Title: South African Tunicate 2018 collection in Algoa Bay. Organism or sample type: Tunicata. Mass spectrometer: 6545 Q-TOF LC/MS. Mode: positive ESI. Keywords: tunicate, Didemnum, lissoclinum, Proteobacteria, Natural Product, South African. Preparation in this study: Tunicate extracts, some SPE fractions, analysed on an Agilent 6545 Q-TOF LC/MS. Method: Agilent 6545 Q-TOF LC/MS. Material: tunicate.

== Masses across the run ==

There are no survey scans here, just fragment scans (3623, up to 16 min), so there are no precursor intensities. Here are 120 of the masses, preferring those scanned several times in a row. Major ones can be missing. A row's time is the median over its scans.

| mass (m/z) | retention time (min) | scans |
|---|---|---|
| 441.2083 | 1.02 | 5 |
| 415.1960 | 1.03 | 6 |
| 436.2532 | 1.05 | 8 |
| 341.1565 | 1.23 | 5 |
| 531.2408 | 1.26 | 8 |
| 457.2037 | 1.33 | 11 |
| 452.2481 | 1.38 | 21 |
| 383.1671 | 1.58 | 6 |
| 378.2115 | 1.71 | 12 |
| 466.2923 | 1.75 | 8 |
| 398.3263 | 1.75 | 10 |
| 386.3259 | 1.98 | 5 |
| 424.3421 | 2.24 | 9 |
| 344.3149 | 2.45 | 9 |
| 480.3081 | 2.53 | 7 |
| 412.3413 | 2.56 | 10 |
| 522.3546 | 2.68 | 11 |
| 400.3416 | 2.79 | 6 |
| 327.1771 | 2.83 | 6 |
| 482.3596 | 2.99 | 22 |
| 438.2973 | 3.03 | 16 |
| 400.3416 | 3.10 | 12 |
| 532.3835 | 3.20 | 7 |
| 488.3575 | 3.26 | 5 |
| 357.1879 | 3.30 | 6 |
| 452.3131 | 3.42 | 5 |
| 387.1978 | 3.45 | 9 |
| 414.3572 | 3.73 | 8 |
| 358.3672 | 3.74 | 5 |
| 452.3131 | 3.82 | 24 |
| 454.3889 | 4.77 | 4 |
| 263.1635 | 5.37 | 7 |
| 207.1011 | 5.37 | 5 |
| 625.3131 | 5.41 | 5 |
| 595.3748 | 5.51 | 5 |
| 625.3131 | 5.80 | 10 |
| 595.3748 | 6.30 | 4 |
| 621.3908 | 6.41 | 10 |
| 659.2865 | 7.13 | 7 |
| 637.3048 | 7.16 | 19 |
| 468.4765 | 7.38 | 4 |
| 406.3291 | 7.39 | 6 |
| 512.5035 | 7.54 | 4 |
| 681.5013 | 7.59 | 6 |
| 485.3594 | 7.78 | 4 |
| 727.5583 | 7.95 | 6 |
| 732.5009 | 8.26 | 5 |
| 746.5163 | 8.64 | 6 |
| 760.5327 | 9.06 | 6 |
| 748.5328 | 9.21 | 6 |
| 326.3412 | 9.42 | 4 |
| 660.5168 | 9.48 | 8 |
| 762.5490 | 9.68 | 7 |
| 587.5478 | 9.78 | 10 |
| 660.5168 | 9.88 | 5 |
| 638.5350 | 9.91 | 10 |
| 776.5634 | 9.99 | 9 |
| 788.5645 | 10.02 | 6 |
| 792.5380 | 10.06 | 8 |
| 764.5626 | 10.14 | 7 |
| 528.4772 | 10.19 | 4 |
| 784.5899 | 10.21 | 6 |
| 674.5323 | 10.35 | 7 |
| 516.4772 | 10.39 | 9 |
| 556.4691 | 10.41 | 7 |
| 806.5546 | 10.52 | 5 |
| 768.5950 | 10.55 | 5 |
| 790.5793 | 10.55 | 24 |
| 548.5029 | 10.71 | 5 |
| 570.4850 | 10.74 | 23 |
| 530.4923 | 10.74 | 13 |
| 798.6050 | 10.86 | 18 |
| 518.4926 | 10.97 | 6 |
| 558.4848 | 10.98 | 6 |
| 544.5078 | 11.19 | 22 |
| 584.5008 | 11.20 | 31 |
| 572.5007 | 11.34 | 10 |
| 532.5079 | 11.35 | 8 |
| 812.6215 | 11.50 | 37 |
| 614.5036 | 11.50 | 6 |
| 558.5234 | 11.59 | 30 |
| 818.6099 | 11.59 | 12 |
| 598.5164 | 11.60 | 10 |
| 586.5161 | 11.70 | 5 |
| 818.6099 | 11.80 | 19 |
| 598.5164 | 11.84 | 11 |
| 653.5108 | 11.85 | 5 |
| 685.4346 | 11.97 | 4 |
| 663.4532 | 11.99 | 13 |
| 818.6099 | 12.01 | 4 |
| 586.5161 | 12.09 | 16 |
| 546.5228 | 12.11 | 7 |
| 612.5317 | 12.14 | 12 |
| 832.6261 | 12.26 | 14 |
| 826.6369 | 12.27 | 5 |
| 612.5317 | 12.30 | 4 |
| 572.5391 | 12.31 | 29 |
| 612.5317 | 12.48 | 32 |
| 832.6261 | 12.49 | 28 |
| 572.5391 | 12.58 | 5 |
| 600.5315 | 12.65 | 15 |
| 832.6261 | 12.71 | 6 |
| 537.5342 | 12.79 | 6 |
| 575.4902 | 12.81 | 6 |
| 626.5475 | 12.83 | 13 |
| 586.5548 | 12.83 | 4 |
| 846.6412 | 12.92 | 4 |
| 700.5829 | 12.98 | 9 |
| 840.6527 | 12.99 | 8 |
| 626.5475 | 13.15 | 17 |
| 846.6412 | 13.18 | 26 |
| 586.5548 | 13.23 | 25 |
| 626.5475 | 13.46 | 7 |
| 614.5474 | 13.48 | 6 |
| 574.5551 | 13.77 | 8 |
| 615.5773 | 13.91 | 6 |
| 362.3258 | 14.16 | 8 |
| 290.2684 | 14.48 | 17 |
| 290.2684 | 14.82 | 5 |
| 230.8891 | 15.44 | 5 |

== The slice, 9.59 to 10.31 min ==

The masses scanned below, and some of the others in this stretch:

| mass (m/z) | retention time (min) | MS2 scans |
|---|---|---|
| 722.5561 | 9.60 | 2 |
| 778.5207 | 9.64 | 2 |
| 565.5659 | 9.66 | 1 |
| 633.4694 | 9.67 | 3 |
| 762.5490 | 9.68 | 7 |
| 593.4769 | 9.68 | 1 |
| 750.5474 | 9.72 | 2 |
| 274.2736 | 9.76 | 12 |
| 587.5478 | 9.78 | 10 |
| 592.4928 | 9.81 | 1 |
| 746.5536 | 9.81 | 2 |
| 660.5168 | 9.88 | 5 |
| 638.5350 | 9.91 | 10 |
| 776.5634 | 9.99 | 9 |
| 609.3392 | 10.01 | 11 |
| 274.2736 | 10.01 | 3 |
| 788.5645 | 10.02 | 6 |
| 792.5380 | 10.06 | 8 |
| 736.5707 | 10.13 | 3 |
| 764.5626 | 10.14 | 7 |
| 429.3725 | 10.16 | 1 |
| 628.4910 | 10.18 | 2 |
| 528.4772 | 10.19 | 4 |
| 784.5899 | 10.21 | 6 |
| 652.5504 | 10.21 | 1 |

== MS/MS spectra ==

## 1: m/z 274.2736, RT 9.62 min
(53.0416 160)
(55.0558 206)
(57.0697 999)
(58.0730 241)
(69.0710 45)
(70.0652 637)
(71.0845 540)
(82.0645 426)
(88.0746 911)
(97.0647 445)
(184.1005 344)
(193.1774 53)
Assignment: C16H36NO2+; most likely C16H35NO2 as [M+H]+. No structure assigned. This scan alone may not settle the call. (p = 0.75).
Fragment ions:
57.0697: C4H9+
70.0652: C4H8N+
71.0845: C5H11+
82.0645: C5H8N+
97.0647: C6H9O+
Possible structures (probability):
Lauryldiethanolamine, CCCCCCCCCCCCN(CCO)CCO as [M+H]+: 0.27
Methyl pentadecanoate, CCCCCCCCCCCCCCC(=O)OC as [M+NH4]+: 0.05
Octyl octanoate, CCCCCCCCOC(=O)CCCCCCC as [M+NH4]+: 0.03
none of these: 0.65

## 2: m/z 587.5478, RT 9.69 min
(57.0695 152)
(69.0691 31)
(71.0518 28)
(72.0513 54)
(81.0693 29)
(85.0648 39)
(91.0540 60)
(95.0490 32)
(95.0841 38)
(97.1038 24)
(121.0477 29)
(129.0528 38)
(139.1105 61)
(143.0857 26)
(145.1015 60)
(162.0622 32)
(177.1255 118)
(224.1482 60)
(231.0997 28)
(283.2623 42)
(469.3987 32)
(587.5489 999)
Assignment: Best ion formula, uncertain: C36H72N2NaO2+. This ion alone may not settle the call. (p = 0.63).
Fragment ions:
57.0695: C4H9+
69.0691: C5H9+
81.0693: C6H9+
85.0648: C5H9O+
91.0540: C7H7+
95.0490: C6H7O+
143.0857: C11H11+
145.1015: C11H13+
177.1255: C10H18NaO+
283.2623: C18H35O2+
587.5489: C36H72N2NaO2+ (precursor)

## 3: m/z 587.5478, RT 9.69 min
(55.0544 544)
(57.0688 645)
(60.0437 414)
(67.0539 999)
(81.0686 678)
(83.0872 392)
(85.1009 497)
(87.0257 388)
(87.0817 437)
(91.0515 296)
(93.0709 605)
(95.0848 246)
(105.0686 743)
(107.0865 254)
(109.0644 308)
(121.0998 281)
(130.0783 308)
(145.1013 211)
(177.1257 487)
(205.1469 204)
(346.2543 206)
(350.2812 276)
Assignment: Best ion formula, uncertain: C36H72N2NaO2+. This ion alone may not settle the call.

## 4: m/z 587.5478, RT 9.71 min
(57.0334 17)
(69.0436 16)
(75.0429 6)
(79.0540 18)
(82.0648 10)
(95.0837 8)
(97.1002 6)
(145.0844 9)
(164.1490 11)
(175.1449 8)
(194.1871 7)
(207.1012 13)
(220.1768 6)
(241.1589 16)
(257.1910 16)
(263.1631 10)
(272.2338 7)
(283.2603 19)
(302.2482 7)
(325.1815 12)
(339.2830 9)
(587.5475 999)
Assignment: Best ion formula, uncertain: C36H72N2NaO2+. This ion alone may not settle the call.

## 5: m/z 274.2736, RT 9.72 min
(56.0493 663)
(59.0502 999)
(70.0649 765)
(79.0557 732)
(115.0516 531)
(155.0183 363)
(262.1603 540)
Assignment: Best ion formula, uncertain: C16H36NO2+.

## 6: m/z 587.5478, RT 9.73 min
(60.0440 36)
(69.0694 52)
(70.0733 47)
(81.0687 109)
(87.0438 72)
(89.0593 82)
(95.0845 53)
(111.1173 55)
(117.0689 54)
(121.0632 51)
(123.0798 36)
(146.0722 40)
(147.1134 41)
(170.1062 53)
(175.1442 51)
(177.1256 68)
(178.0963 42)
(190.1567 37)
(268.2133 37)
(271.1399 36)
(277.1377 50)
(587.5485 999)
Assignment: Best ion formula, uncertain: C36H72N2NaO2+. This ion alone may not settle the call. (p = 0.65).
Fragment ions:
60.0440: C2H6NO+
69.0694: C5H9+
87.0438: C4H7O2+
95.0845: C7H11+
111.1173: C8H15+
117.0689: C9H9+
121.0632: C6H10NaO+
123.0798: C8H11O+
175.1442: C8H19N2O2+
177.1256: C10H18NaO+
190.1567: C11H21NNa+
587.5485: C36H72N2NaO2+ (precursor)

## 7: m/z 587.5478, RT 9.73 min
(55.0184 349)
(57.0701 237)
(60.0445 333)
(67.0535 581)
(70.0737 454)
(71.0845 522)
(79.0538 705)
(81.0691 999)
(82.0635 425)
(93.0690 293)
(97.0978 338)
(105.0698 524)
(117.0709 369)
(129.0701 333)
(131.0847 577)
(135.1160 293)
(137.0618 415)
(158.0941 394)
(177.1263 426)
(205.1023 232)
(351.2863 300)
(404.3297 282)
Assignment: Best ion formula, uncertain: C36H72N2NaO2+. This ion alone may not settle the call. (p = 0.66).
Fragment ions:
55.0184: C3H3O+
57.0701: C4H9+
60.0445: C2H6NO+
67.0535: C5H7+
79.0538: C6H7+
81.0691: C6H9+
82.0635: C3H9NNa+
93.0690: C7H9+
105.0698: C8H9+
129.0701: C10H9+
131.0847: C10H11+
135.1160: C10H15+
177.1263: C12H17O+

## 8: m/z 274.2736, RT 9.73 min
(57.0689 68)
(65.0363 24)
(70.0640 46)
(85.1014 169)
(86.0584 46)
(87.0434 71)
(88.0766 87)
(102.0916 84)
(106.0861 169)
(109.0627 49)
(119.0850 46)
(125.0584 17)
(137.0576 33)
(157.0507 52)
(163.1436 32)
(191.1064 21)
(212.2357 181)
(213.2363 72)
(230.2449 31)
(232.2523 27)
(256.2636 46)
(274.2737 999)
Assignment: Composition C16H36NO2+; not identified further. (p = 0.98).
Fragment ions:
57.0689: C4H9+
85.1014: C6H13+
87.0434: C4H7O2+
88.0766: C4H10NO+
102.0916: C5H12NO+
106.0861: C4H12NO2+
256.2636: C16H34NO+
274.2737: C16H36NO2+ (precursor)

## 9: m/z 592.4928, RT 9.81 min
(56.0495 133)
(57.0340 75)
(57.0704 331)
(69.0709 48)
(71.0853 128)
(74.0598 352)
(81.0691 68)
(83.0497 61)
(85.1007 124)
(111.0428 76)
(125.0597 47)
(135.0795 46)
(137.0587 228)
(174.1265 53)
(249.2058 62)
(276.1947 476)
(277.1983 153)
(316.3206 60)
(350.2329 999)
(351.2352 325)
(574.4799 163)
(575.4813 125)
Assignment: Level 4: C36H65NO5 | [M+H]+.
Fragment ions:
56.0495: C3H6N+
57.0340: C3H5O+
57.0704: C4H9+
71.0853: C5H11+
74.0598: C3H8NO+
81.0691: C6H9+
83.0497: C5H7O+
85.1007: C6H13+
125.0597: C7H9O2+
135.0795: C9H11O+
137.0587: C8H9O2+
249.2058: C13H29O4+
276.1947: C17H26NO2+
316.3206: C19H42NO2+
350.2329: C20H32NO4+
574.4799: C36H64NO4+

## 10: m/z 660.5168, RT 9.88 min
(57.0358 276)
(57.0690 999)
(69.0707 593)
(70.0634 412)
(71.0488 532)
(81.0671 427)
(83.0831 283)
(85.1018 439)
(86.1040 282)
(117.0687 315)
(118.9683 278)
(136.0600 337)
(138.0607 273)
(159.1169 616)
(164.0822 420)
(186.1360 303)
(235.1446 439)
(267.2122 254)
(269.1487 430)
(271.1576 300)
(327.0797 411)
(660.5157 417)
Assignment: Composition C38H71NNaO6+; not identified further. This ion alone may not settle the call. (p = 0.91).
Fragment ions:
57.0690: C4H9+
69.0707: C5H9+
71.0488: C4H7O+
85.1018: C6H13+
136.0600: C4H10NO4+
159.1169: C12H15+
164.0822: C10H12O2+•
271.1576: C17H21NO2+•
660.5157: C38H71NNaO6+ (precursor)

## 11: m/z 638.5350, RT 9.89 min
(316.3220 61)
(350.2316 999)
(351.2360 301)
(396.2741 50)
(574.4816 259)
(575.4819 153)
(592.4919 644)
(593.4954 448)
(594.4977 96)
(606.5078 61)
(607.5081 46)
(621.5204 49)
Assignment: Composition C38H72NO6+; not identified further. (p = 0.93).
Fragment ions:
316.3220: C19H42NO2+
350.2316: C20H32NO4+
396.2741: C22H38NO5+
574.4816: C36H64NO4+
592.4919: C36H66NO5+
606.5078: C37H68NO5+

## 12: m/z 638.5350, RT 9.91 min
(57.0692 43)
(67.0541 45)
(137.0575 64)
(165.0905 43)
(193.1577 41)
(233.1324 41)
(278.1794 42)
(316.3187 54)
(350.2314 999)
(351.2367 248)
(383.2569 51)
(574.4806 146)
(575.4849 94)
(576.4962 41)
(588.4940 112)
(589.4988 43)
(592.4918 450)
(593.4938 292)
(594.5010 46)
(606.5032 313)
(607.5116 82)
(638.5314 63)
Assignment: Composition C38H72NO6+; not identified further. (p = 0.93).
Fragment ions:
57.0692: C4H9+
67.0541: C5H7+
165.0905: C10H13O2+
193.1577: C13H21O+
233.1324: C18H17+
350.2314: C20H32NO4+
574.4806: C36H64NO4+
576.4962: C36H66NO4+
592.4918: C36H66NO5+
638.5314: C38H72NO6+ (precursor)

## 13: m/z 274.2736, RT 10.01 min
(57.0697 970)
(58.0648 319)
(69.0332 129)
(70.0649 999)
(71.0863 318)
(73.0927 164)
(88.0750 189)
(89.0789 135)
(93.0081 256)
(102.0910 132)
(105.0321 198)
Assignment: Composition C16H36NO2+; not identified further. (p = 0.99).
Fragment ions:
57.0697: C4H9+
69.0332: C4H5O+
71.0863: C5H11+

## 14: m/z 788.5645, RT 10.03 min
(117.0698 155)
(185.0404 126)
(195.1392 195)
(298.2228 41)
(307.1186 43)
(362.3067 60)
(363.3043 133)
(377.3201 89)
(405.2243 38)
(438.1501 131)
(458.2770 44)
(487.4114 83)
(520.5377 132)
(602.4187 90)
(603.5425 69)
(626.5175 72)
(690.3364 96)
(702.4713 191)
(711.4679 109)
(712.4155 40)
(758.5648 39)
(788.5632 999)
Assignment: Small ions: 117.0698 C9H9+.

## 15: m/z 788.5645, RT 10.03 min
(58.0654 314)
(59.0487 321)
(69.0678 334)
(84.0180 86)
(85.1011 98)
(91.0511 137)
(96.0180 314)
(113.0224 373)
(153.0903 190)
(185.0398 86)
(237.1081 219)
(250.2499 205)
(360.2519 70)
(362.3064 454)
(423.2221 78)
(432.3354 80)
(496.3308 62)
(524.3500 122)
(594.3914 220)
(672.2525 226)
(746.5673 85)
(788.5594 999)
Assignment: Small ions: 113.0224 C5H5O3+, 85.1011 C6H13+, 59.0487 C3H7O+, 58.0654 C3H8N+.

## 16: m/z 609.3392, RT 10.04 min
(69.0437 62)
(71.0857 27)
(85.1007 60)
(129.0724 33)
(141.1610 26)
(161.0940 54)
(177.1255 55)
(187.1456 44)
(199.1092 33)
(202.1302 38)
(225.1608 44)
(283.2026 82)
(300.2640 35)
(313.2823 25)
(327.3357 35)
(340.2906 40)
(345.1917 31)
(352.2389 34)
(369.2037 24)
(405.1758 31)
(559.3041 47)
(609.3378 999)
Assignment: Best ion formula, uncertain: C34H50NaO8+. (p = 0.59).
Fragment ions:
71.0857: C5H11+
85.1007: C6H13+
161.0940: C9H14NaO+
177.1255: C10H18NaO+
199.1092: C12H16NaO+
283.2026: C18H28NaO+
345.1917: C17H29O7+
369.2037: C21H30NaO4+
609.3378: C34H50NaO8+ (precursor)

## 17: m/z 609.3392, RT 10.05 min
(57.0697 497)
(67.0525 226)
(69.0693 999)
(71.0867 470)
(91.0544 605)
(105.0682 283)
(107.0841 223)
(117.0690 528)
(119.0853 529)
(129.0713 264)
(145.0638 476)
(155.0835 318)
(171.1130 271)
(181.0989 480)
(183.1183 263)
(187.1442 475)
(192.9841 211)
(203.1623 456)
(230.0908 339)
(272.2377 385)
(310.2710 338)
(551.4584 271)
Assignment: Best ion formula, uncertain: C34H50NaO8+. (p = 0.55).
Fragment ions:
57.0697: C4H9+
69.0693: C5H9+
91.0544: C7H7+
117.0690: C9H9+
119.0853: C9H11+
145.0638: C10H9O+
230.0908: C12H15NaO3+•

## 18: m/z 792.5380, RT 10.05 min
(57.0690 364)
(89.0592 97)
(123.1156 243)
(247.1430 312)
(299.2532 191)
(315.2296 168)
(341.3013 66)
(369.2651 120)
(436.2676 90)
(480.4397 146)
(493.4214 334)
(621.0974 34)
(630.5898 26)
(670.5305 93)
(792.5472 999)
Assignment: Small ions: 89.0592 C4H9O2+, 57.0690 C4H9+. Commonly read as 89.0592 (polyethylene glycol unit), though other structures fit.

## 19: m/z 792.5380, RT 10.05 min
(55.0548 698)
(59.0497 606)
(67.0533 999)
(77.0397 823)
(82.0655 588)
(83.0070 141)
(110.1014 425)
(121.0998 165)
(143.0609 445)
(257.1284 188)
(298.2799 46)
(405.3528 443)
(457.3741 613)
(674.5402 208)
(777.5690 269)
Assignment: Small ions: 82.0655 C5H8N+, 59.0497 C3H7O+, 55.0548 C4H7+.

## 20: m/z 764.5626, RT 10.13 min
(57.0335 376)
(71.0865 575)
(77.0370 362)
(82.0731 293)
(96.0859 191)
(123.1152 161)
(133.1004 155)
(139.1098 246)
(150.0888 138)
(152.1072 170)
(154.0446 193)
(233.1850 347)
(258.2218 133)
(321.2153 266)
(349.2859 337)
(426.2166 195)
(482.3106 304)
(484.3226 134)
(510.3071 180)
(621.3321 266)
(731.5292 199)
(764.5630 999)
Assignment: Best ion formula, uncertain: C44H79NO7P+. This scan alone may not settle the call.

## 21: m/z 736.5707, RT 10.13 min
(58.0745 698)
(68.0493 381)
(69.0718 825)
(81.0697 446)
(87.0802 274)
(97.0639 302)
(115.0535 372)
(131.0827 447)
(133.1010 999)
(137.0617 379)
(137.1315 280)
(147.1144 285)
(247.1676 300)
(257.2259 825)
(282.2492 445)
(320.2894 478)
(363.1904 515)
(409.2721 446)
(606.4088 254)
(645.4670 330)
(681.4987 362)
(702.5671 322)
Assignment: Best ion formula, uncertain: C43H78NO8+. This scan alone may not settle the call.

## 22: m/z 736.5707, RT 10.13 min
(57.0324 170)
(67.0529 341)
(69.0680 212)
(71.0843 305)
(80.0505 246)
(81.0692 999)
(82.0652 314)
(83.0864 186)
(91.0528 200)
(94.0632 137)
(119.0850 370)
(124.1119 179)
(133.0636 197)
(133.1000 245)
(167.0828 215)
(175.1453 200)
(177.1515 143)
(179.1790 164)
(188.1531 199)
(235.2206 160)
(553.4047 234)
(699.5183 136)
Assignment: Best ion formula, uncertain: C43H78NO8+. This scan alone may not settle the call.

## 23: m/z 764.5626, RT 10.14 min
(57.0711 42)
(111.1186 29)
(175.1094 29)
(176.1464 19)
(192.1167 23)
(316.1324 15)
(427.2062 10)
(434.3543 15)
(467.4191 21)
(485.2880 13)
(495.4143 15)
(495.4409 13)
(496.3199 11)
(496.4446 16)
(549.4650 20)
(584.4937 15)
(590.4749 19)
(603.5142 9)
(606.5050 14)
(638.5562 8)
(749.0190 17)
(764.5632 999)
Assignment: Best ion formula, uncertain: C44H79NO7P+. This scan alone may not settle the call.

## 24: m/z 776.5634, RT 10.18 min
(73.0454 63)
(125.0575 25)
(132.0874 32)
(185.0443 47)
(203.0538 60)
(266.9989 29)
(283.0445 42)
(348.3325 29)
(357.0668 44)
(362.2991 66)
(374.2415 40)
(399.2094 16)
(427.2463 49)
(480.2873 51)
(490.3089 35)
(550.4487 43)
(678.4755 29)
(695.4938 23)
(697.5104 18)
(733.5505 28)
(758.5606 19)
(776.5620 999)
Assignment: Best ion formula, uncertain: C43H79NNaO9+. This scan alone may not settle the call.

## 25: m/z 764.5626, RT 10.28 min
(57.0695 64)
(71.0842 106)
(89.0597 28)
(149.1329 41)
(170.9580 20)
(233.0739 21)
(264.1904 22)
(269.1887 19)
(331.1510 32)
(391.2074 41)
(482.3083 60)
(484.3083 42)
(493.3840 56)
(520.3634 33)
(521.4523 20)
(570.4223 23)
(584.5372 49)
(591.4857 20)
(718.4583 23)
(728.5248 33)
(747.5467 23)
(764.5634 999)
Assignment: Best ion formula, uncertain: C44H79NO7P+. This scan alone may not settle the call.

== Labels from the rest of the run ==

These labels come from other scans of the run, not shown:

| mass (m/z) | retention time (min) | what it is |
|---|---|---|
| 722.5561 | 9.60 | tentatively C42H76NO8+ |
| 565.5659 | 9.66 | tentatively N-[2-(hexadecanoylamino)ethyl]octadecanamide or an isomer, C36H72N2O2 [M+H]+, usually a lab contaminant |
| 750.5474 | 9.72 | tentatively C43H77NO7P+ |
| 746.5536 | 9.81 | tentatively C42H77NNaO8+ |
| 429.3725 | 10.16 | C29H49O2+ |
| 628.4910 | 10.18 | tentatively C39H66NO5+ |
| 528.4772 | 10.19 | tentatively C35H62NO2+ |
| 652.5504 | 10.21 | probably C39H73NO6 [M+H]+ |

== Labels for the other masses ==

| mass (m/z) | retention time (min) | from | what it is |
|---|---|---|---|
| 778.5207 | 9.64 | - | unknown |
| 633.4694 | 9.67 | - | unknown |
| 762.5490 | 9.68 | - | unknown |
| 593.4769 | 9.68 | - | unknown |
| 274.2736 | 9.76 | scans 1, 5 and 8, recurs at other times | probably C16H35NO2 [M+H]+ (perhaps background, or a peak's tail) |
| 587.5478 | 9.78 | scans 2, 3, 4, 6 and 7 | tentatively C36H72N2NaO2+ |
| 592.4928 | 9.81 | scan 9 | probably C36H65NO5 [M+H]+ |
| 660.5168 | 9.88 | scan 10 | probably C38H71NNaO6+ |
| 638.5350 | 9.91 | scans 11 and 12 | C38H72NO6+ |
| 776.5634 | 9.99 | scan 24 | tentatively C43H79NNaO9+ |
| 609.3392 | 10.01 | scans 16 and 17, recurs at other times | tentatively C34H50NaO8+ (perhaps background, or a peak's tail) |
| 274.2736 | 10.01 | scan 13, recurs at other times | C16H36NO2+ (perhaps background, or a peak's tail) |
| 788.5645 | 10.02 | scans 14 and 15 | unknown |
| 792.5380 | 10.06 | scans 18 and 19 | unknown |
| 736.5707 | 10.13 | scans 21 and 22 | tentatively C43H78NO8+ |
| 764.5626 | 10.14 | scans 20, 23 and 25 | tentatively C44H79NO7P+ |
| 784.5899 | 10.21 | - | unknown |